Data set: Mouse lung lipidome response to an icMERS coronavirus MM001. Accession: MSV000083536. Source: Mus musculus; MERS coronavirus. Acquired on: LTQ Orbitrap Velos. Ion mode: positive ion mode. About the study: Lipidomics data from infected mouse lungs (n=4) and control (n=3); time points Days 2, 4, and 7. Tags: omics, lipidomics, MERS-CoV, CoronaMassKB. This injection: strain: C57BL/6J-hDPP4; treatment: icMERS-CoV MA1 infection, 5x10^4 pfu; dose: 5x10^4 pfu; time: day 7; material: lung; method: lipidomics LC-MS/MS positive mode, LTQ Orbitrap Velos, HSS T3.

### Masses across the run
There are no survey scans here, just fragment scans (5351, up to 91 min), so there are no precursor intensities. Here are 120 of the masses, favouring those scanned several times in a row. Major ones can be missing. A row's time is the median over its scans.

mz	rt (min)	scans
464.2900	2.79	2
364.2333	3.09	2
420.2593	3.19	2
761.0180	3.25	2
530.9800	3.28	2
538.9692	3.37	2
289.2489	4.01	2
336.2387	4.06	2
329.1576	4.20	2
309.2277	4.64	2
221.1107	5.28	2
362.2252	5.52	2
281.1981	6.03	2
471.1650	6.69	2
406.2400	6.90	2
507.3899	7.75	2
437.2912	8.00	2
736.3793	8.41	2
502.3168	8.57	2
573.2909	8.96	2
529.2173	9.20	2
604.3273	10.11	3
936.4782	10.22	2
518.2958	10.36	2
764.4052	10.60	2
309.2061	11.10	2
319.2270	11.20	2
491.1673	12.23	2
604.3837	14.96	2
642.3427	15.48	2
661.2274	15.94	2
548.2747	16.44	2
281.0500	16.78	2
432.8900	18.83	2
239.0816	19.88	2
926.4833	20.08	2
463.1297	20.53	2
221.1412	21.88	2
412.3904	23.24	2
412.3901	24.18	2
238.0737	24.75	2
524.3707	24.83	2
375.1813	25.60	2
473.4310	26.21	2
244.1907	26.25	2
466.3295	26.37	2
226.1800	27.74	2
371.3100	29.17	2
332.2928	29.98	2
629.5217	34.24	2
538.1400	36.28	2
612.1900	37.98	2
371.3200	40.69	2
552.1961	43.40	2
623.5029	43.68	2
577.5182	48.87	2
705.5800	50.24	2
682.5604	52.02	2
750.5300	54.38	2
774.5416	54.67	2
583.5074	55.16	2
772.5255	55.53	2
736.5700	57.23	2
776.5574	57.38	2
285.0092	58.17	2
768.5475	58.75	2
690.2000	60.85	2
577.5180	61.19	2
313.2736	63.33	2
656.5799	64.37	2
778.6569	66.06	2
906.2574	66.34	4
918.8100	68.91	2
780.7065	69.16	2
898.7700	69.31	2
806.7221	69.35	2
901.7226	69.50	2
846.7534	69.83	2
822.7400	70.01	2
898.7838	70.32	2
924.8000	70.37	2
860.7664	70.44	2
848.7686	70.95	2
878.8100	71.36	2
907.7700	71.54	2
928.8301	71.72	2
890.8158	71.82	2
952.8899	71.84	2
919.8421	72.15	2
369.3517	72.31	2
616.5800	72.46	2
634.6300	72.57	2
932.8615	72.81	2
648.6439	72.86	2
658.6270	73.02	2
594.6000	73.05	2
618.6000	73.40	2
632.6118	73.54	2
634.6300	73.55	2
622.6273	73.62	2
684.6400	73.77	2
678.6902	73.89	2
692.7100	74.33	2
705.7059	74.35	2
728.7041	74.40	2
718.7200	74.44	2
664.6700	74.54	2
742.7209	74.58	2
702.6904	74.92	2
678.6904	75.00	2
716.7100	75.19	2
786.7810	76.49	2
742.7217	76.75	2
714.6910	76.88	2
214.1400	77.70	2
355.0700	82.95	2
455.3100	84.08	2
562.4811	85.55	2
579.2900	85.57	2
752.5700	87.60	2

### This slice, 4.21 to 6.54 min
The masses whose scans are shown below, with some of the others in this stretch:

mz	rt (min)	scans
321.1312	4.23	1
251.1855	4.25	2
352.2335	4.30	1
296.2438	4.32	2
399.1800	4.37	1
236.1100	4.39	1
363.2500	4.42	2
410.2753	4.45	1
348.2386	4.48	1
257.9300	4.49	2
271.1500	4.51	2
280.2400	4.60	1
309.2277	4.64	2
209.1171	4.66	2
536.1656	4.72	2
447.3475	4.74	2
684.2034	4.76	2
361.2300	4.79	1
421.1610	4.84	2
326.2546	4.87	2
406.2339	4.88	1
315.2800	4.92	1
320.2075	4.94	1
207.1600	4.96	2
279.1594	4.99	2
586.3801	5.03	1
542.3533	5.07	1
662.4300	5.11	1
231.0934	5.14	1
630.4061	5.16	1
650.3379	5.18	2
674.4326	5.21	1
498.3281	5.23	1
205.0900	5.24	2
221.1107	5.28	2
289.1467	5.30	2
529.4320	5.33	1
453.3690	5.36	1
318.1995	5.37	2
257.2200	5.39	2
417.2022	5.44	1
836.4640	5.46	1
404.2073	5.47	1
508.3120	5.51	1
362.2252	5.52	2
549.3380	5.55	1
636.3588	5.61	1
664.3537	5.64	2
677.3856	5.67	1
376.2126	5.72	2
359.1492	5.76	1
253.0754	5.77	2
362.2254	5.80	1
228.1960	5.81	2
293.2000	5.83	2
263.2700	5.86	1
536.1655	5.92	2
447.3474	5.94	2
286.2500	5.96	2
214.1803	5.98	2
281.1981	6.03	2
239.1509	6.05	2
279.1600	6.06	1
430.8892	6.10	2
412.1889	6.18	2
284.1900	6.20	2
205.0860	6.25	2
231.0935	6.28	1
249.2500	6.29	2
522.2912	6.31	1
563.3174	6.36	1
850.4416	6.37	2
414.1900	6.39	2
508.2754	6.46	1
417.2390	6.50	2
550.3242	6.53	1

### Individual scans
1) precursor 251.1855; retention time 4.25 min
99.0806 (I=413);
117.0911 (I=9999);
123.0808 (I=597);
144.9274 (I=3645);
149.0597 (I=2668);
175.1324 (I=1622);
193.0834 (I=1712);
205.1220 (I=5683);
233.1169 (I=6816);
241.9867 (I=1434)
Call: Fragments: 175.1324 C9H19O3+, 123.0808 C8H11O+, 117.0911 C6H13O2+. Ion formula probably C12H27O5+.

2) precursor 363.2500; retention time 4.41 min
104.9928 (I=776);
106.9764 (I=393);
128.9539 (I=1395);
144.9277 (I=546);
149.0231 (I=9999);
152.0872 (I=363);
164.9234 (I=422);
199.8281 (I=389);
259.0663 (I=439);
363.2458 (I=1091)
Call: Ion formula probably C20H36NaO4+.

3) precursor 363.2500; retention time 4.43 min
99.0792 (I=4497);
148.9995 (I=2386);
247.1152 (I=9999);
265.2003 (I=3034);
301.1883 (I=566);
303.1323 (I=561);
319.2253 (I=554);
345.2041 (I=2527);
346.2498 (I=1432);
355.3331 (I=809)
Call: Ion formula probably C20H36NaO4+. A better scan would help confirm this. Much of the strong signal is not assigned to this ion.

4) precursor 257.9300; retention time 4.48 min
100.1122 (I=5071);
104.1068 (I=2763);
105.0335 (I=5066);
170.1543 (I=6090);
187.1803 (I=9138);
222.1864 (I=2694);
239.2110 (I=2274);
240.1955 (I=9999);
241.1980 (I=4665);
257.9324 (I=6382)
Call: Formula: undetermined. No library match.

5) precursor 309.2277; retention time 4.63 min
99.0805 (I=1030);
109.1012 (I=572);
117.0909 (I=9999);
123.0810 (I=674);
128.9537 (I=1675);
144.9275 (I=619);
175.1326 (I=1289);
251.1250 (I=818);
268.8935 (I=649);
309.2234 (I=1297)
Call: Fragments: 175.1326 C9H19O3+, 123.0810 C8H11O+, 117.0909 C6H13O2+, 109.1012 C8H13+, 99.0805 C6H11O+. C15H33O6+; most likely C15H32O6 as [M+H]+. No structure assigned.
Structure candidates for C15H32O6 [M+H]+, most likely first:
  26% PPG (5), CC(O)COC(C)COC(C)COC(C)COC(C)CO
  6% OCCCOCCCOCCCOCCCOCCCO
  5% CC(O)COCC(C)OC(C)COCC(C)OC(C)CO
  3% COC(C)COCC(C)OCCOC(C)COCC(C)O
  60% not listed

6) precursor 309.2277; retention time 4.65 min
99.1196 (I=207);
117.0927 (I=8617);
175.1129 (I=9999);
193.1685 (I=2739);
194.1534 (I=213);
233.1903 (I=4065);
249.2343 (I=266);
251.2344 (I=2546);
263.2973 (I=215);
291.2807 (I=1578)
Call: Composition C15H33O6+; not identified further. A better scan would help confirm this. Much of the strong signal is not assigned to this ion.

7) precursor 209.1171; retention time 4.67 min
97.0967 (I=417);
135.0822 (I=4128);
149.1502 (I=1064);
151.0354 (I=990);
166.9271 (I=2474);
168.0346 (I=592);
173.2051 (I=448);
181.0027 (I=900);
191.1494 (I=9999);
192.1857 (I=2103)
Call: Composition C12H17O3+; not identified further. A better scan would help confirm this. Much of the strong signal is not assigned to this ion.

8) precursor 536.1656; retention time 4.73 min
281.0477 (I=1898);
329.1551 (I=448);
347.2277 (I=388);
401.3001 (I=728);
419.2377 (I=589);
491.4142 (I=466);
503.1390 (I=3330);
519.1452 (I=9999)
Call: Likely siloxane background ion. A better scan would help confirm this.

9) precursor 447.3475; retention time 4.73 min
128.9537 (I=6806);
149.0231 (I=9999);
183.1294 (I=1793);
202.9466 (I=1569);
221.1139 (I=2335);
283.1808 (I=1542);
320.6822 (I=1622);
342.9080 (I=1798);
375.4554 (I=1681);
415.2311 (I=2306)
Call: Ion formula probably C28H47O4+.

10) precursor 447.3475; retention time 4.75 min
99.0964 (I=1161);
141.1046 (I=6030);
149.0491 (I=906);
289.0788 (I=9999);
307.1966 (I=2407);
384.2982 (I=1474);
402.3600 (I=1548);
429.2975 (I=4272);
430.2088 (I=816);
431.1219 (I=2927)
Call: Ion formula probably C28H47O4+. A better scan would help confirm this. Much of the strong signal is not assigned to this ion.

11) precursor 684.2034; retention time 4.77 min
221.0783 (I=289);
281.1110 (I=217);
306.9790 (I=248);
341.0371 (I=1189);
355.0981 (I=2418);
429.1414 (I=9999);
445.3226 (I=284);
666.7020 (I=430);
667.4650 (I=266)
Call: Likely siloxane background ion. A better scan would help confirm this.

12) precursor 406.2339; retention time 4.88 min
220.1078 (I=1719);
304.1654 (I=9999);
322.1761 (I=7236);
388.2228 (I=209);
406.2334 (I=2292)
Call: Tentative formulas, best first: C21H32N3O5+, score 0.54. The first would be C21H31N3O5 as [M+H]+. Assuming C21H32N3O5+: assigned ions: 322.1761 C16H24N3O4+, 304.1654 C16H22N3O3+, 220.1078 C11H14N3O2+. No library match.

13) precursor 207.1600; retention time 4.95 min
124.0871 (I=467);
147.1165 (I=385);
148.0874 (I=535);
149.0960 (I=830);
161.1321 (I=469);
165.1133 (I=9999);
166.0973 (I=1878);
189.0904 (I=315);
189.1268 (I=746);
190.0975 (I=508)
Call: Mass differences fit C3H6 to 165.1133. Tentative formulas, best first: C11H19N4+, score 0.40. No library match.

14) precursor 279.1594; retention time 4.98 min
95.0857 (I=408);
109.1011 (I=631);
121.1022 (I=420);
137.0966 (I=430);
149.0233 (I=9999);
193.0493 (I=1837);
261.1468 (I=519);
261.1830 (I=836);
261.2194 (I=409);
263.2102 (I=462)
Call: Assigned ions: 193.0493 C10H9O4+, 149.0233 C8H5O3+. C16H23O4+; most likely C16H22O4 as [M+H]+. No structure assigned.
Structure candidates for C16H22O4 [M+H]+, most likely first:
  17% Dibutyl phthalate, CCCCOC(=O)c1ccccc1C(=O)OCCCC
  9% Diisobutyl phthalate, CC(C)COC(=O)c1ccccc1C(=O)OCC(C)C
  6% Octyl hydrogen phthalate, CCCCCCCCOC(=O)c1ccccc1C(=O)O
  3% bis(prop-1-ynyl) decanedioate, CC#COC(=O)CCCCCCCCC(=O)OC#CC
  65% not listed

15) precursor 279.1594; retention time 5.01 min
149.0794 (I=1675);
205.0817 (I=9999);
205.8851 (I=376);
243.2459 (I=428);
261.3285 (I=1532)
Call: Composition C16H23O4+; not identified further. A better scan would help confirm this. Much of the strong signal is not assigned to this ion.

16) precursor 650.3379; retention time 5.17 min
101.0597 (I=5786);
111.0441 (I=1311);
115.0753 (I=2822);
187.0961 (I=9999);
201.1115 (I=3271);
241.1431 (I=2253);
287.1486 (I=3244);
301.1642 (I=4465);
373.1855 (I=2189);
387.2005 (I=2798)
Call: Tentative formulas, best first: C30H52NO14+, score 0.42. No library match.

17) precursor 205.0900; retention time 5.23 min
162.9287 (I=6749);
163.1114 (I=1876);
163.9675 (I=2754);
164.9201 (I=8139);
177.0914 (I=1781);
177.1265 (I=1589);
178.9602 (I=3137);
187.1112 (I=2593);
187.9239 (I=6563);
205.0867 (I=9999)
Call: Formula: undetermined. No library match.

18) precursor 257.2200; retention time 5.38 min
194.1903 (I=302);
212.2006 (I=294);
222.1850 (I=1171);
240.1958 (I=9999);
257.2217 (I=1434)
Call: Fragment formulas: 240.1958 C14H26NO2+, 222.1850 C14H24NO+. Composition C14H29N2O2+; not identified further. Class: Fatty Acyls.
Structure candidates for C14H28N2O2 [M+H]+, most likely first:
  24% tetradecanediamide, NC(=O)CCCCCCCCCCCCC(N)=O
  76% not listed

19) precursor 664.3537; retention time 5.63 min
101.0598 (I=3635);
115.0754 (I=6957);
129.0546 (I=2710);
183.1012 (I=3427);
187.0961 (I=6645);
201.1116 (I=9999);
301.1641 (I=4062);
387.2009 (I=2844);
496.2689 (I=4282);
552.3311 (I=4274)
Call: Tentative formulas, best first: C31H54NO14+, score 0.29. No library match.

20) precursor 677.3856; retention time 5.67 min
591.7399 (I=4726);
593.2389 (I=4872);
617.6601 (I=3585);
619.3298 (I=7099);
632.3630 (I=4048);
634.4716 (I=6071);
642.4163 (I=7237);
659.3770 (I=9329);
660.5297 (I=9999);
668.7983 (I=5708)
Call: Mass differences fit H2O to 659.3770, CH3NO to 632.3630. Formula: undetermined. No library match.

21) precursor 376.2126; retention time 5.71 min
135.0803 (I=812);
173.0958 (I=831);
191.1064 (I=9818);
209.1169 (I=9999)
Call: [M+NH4]+, C21H26O5, CC(C)(c1ccc(OCC(O)CO)cc1)c1ccc(OCC2CO2)cc1, Bisphenol A (2,3-dihydroxypropyl) glycidyl ether [level 2]

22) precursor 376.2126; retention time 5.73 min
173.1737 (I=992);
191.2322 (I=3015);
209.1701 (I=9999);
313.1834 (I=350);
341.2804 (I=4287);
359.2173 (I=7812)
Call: Composition C21H30NO5+; not identified further. A better scan would help confirm this. Much of the strong signal is not assigned to this ion.

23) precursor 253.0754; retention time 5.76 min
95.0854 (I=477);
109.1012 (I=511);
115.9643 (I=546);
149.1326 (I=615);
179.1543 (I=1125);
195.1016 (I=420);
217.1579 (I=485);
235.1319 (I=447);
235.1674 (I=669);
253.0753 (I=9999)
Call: Low-mass fragments fit 109.1012 C8H13+, 95.0854 C7H11+. Formula: undetermined. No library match.

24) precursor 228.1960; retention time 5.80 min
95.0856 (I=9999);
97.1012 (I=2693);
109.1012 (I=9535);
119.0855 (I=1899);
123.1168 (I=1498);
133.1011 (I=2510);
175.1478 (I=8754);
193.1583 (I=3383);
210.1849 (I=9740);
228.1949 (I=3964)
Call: Fragments: 210.1849 C13H24NO+, 175.1478 C13H19+, 109.1012 C8H13+, 95.0856 C7H11+. Composition C13H26NO2+; not identified further. Class: Fatty Acyls.

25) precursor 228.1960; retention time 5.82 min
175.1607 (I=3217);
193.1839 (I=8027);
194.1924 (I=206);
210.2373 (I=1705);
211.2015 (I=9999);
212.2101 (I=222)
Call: Composition C13H26NO2+; not identified further. A better scan would help confirm this. Much of the strong signal is not assigned to this ion.

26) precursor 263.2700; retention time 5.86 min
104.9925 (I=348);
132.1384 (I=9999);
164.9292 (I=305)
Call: Ion formula probably C14H35N2O2+.

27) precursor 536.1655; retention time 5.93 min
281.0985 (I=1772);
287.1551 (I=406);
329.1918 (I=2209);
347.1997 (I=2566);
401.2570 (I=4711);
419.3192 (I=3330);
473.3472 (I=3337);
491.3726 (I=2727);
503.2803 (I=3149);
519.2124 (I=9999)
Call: Likely siloxane background ion. A better scan would help confirm this.

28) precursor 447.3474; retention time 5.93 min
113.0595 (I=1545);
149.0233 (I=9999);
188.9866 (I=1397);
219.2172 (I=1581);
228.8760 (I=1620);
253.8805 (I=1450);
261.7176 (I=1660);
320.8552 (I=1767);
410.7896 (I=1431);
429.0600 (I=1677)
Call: Assigned product ions: 149.0233 C8H5O3+, 113.0595 C6H9O2+. Ion formula probably C28H47O4+.

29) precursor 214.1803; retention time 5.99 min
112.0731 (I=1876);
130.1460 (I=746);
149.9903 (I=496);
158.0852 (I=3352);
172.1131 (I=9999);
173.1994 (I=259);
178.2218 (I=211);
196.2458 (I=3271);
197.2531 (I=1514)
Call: Ion formula probably C12H24NO2+. Much of the strong signal is not assigned to this ion.

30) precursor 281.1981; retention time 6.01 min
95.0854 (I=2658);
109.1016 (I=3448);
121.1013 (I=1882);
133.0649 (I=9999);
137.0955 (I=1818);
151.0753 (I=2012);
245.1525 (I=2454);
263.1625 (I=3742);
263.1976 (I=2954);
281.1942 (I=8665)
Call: Low-mass fragments fit 121.1013 C9H13+, 109.1016 C8H13+, 95.0854 C7H11+. Formula: undetermined. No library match.

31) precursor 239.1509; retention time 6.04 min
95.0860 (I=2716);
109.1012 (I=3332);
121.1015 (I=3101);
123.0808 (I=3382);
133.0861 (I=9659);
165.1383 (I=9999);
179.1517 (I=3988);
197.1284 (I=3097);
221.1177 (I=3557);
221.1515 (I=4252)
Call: Low-mass fragments fit 165.1383 C10H17N2+, 121.1015 C9H13+, 109.1012 C8H13+, 95.0860 C7H11+. Formula: undetermined. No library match.

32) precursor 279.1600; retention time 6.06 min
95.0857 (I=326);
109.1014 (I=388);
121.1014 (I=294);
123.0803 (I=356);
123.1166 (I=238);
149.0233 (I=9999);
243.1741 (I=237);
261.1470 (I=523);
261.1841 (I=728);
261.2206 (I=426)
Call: Fragments: 261.1470 C16H21O3+, 149.0233 C8H5O3+. C16H23O4+; most likely C16H22O4 as [M+H]+. No structure assigned. Class: Benzene and substituted derivatives.

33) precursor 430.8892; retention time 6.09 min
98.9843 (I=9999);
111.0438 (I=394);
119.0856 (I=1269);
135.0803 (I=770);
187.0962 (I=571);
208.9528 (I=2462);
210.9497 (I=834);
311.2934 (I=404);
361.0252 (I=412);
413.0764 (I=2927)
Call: Likely inorganic or metal-containing ion.

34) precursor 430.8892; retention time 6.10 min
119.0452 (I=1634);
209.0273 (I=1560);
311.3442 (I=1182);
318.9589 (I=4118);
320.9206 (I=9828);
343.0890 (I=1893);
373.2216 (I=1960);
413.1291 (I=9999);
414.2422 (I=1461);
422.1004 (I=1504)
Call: Likely inorganic or metal-containing ion. A better scan would help confirm this.

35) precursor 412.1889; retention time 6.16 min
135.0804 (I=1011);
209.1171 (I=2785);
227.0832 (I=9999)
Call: Assigned product ions: 227.0832 C12H16ClO2+, 209.1171 C12H17O3+, 135.0804 C9H11O+. Likely CC(C)(c1ccc(OCC(O)CO)cc1)c1ccc(OCC(O)CCl)cc1 (C21H27ClO5, [M+NH4]+). Class: Benzene and substituted derivatives.
Structure candidates for C21H27ClO5 [M+NH4]+, most likely first:
  80% CC(C)(c1ccc(OCC(O)CO)cc1)c1ccc(OCC(O)CCl)cc1
  20% not listed

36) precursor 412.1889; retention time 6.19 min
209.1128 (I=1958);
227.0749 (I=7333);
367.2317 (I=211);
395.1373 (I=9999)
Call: Composition C21H31ClNO5+; not identified further. A better scan would help confirm this. Much of the strong signal is not assigned to this ion.

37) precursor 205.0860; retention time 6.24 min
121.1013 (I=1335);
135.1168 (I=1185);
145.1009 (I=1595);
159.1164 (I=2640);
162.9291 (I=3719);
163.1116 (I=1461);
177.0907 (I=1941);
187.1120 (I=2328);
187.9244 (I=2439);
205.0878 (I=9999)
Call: Mass differences fit CO to 177.0907. Ion formula probably C12H13O3+. The call may need more than this one scan.

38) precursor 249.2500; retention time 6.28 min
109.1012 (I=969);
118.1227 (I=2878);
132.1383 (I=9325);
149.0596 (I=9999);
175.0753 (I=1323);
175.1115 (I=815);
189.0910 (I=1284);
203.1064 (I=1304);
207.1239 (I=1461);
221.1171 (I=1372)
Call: Formula: undetermined. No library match.

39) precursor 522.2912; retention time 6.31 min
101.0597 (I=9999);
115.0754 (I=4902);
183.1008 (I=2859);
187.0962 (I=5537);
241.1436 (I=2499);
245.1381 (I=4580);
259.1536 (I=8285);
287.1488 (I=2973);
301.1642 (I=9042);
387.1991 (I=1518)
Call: Assigned product ions: 301.1642 C15H25O6+, 259.1536 C13H23O5+, 187.0962 C9H15O4+, 101.0597 C5H9O2+. C24H44NO11+; most likely C24H40O11 as [M+NH4]+. No structure assigned.

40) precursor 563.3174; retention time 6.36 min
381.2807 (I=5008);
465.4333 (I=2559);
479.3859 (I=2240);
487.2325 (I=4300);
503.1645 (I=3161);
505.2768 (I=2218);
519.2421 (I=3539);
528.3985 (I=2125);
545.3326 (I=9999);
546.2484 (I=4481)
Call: Ion formula probably C26H47N2O11+. This ion alone may not settle the call. Much of the strong signal is not assigned to this ion.

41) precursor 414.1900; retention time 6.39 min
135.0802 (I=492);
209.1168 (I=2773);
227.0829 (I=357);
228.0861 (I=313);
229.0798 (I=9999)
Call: Peaks explained: 209.1168 C12H17O3+, 135.0802 C9H11O+. Ion formula probably C23H28NO6+. Much of the strong signal is not assigned to this ion.

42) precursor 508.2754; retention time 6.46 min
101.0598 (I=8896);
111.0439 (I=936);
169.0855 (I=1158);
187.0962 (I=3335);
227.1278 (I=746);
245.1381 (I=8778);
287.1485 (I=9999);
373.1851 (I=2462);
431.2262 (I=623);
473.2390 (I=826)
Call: Fragments: 287.1485 C14H23O6+, 245.1381 C12H21O5+, 101.0598 C5H9O2+. C23H42NO11+; most likely C23H38O11 as [M+NH4]+. No structure assigned.

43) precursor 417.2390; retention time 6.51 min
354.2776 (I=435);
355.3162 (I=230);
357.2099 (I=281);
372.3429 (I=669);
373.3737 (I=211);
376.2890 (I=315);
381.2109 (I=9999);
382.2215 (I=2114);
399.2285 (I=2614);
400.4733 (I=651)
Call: Mass differences fit H2O to 399.2285. Ion formula probably C23H33N2O5+. Much of the strong signal is not assigned to this ion.

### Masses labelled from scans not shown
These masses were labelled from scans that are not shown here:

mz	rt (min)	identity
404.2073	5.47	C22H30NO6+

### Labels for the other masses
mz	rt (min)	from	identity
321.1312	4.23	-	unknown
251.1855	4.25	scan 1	tentatively C12H27O5+
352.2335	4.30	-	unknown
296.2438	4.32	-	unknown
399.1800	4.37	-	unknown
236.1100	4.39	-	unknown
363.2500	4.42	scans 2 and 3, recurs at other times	tentatively C20H36NaO4+ (perhaps background, or a peak's tail)
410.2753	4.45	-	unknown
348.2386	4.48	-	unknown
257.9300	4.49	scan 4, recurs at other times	unknown (perhaps background, or a peak's tail)
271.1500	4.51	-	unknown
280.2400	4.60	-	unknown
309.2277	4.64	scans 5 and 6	probably C15H32O6 [M+H]+
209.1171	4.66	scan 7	probably C12H17O3+ (the spectrum may be mixed)
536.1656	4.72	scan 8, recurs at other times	probably a siloxane background ion (perhaps background, or a peak's tail)
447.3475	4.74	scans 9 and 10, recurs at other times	tentatively C28H47O4+ (perhaps background, or a peak's tail)
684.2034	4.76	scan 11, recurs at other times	probably a siloxane background ion (perhaps background, or a peak's tail)
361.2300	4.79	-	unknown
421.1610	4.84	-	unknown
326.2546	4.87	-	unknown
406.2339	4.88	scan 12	unknown
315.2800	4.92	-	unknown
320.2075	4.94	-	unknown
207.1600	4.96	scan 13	unknown
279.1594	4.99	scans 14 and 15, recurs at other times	probably C16H22O4 [M+H]+ (perhaps background, or a peak's tail)
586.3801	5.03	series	likely a PEG-type polymer or detergent, one of a series 44.026 Da apart in neutral mass
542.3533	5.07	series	likely a PEG-type polymer or detergent, one of a series 44.026 Da apart in neutral mass
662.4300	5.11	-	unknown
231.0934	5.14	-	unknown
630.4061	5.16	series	likely a PEG-type polymer or detergent, one of a series 44.026 Da apart in neutral mass
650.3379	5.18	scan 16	unknown
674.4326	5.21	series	likely a PEG-type polymer or detergent, one of a series 44.026 Da apart in neutral mass
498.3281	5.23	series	likely a PEG-type polymer or detergent, one of a series 44.026 Da apart in neutral mass
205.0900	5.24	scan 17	unknown
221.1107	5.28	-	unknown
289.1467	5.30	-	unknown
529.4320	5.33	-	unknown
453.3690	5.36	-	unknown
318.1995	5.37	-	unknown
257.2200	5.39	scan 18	C14H29N2O2+
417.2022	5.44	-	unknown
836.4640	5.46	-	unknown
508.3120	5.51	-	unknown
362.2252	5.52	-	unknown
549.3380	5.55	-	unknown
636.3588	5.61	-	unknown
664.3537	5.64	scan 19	unknown
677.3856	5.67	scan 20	unknown
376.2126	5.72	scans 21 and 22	putatively Bisphenol A (2,3-dihydroxypropyl) glycidyl ether, C21H26O5 [M+NH4]+, usually a lab contaminant
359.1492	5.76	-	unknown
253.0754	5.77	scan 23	unknown
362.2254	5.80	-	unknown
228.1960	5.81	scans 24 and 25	C13H26NO2+
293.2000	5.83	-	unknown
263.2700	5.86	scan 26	tentatively C14H35N2O2+
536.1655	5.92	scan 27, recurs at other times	probably a siloxane background ion (perhaps background, or a peak's tail)
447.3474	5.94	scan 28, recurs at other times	tentatively C28H47O4+ (perhaps background, or a peak's tail)
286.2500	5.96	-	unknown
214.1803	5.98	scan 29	tentatively C12H24NO2+ (the spectrum may be mixed)
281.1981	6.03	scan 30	unknown
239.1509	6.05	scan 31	unknown
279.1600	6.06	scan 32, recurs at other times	probably C16H22O4 [M+H]+ (perhaps background, or a peak's tail)
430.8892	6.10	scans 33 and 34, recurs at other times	probably an inorganic or metal-containing ion (perhaps background, or a peak's tail)
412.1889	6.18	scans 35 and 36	likely CC(C)(c1ccc(OCC(O)CO)cc1)c1ccc(OCC(O)CCl)cc1, C21H27ClO5 [M+NH4]+
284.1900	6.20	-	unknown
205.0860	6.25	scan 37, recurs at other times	tentatively C12H13O3+ (perhaps background, or a peak's tail)
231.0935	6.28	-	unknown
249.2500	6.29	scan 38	unknown
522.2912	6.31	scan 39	probably C24H40O11 [M+NH4]+
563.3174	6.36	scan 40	tentatively C26H47N2O11+ (the spectrum may be mixed)
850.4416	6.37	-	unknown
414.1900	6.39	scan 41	tentatively C23H28NO6+ (the spectrum may be mixed)
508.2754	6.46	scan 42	probably C23H38O11 [M+NH4]+
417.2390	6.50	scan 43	tentatively C23H33N2O5+ (the spectrum may be mixed)
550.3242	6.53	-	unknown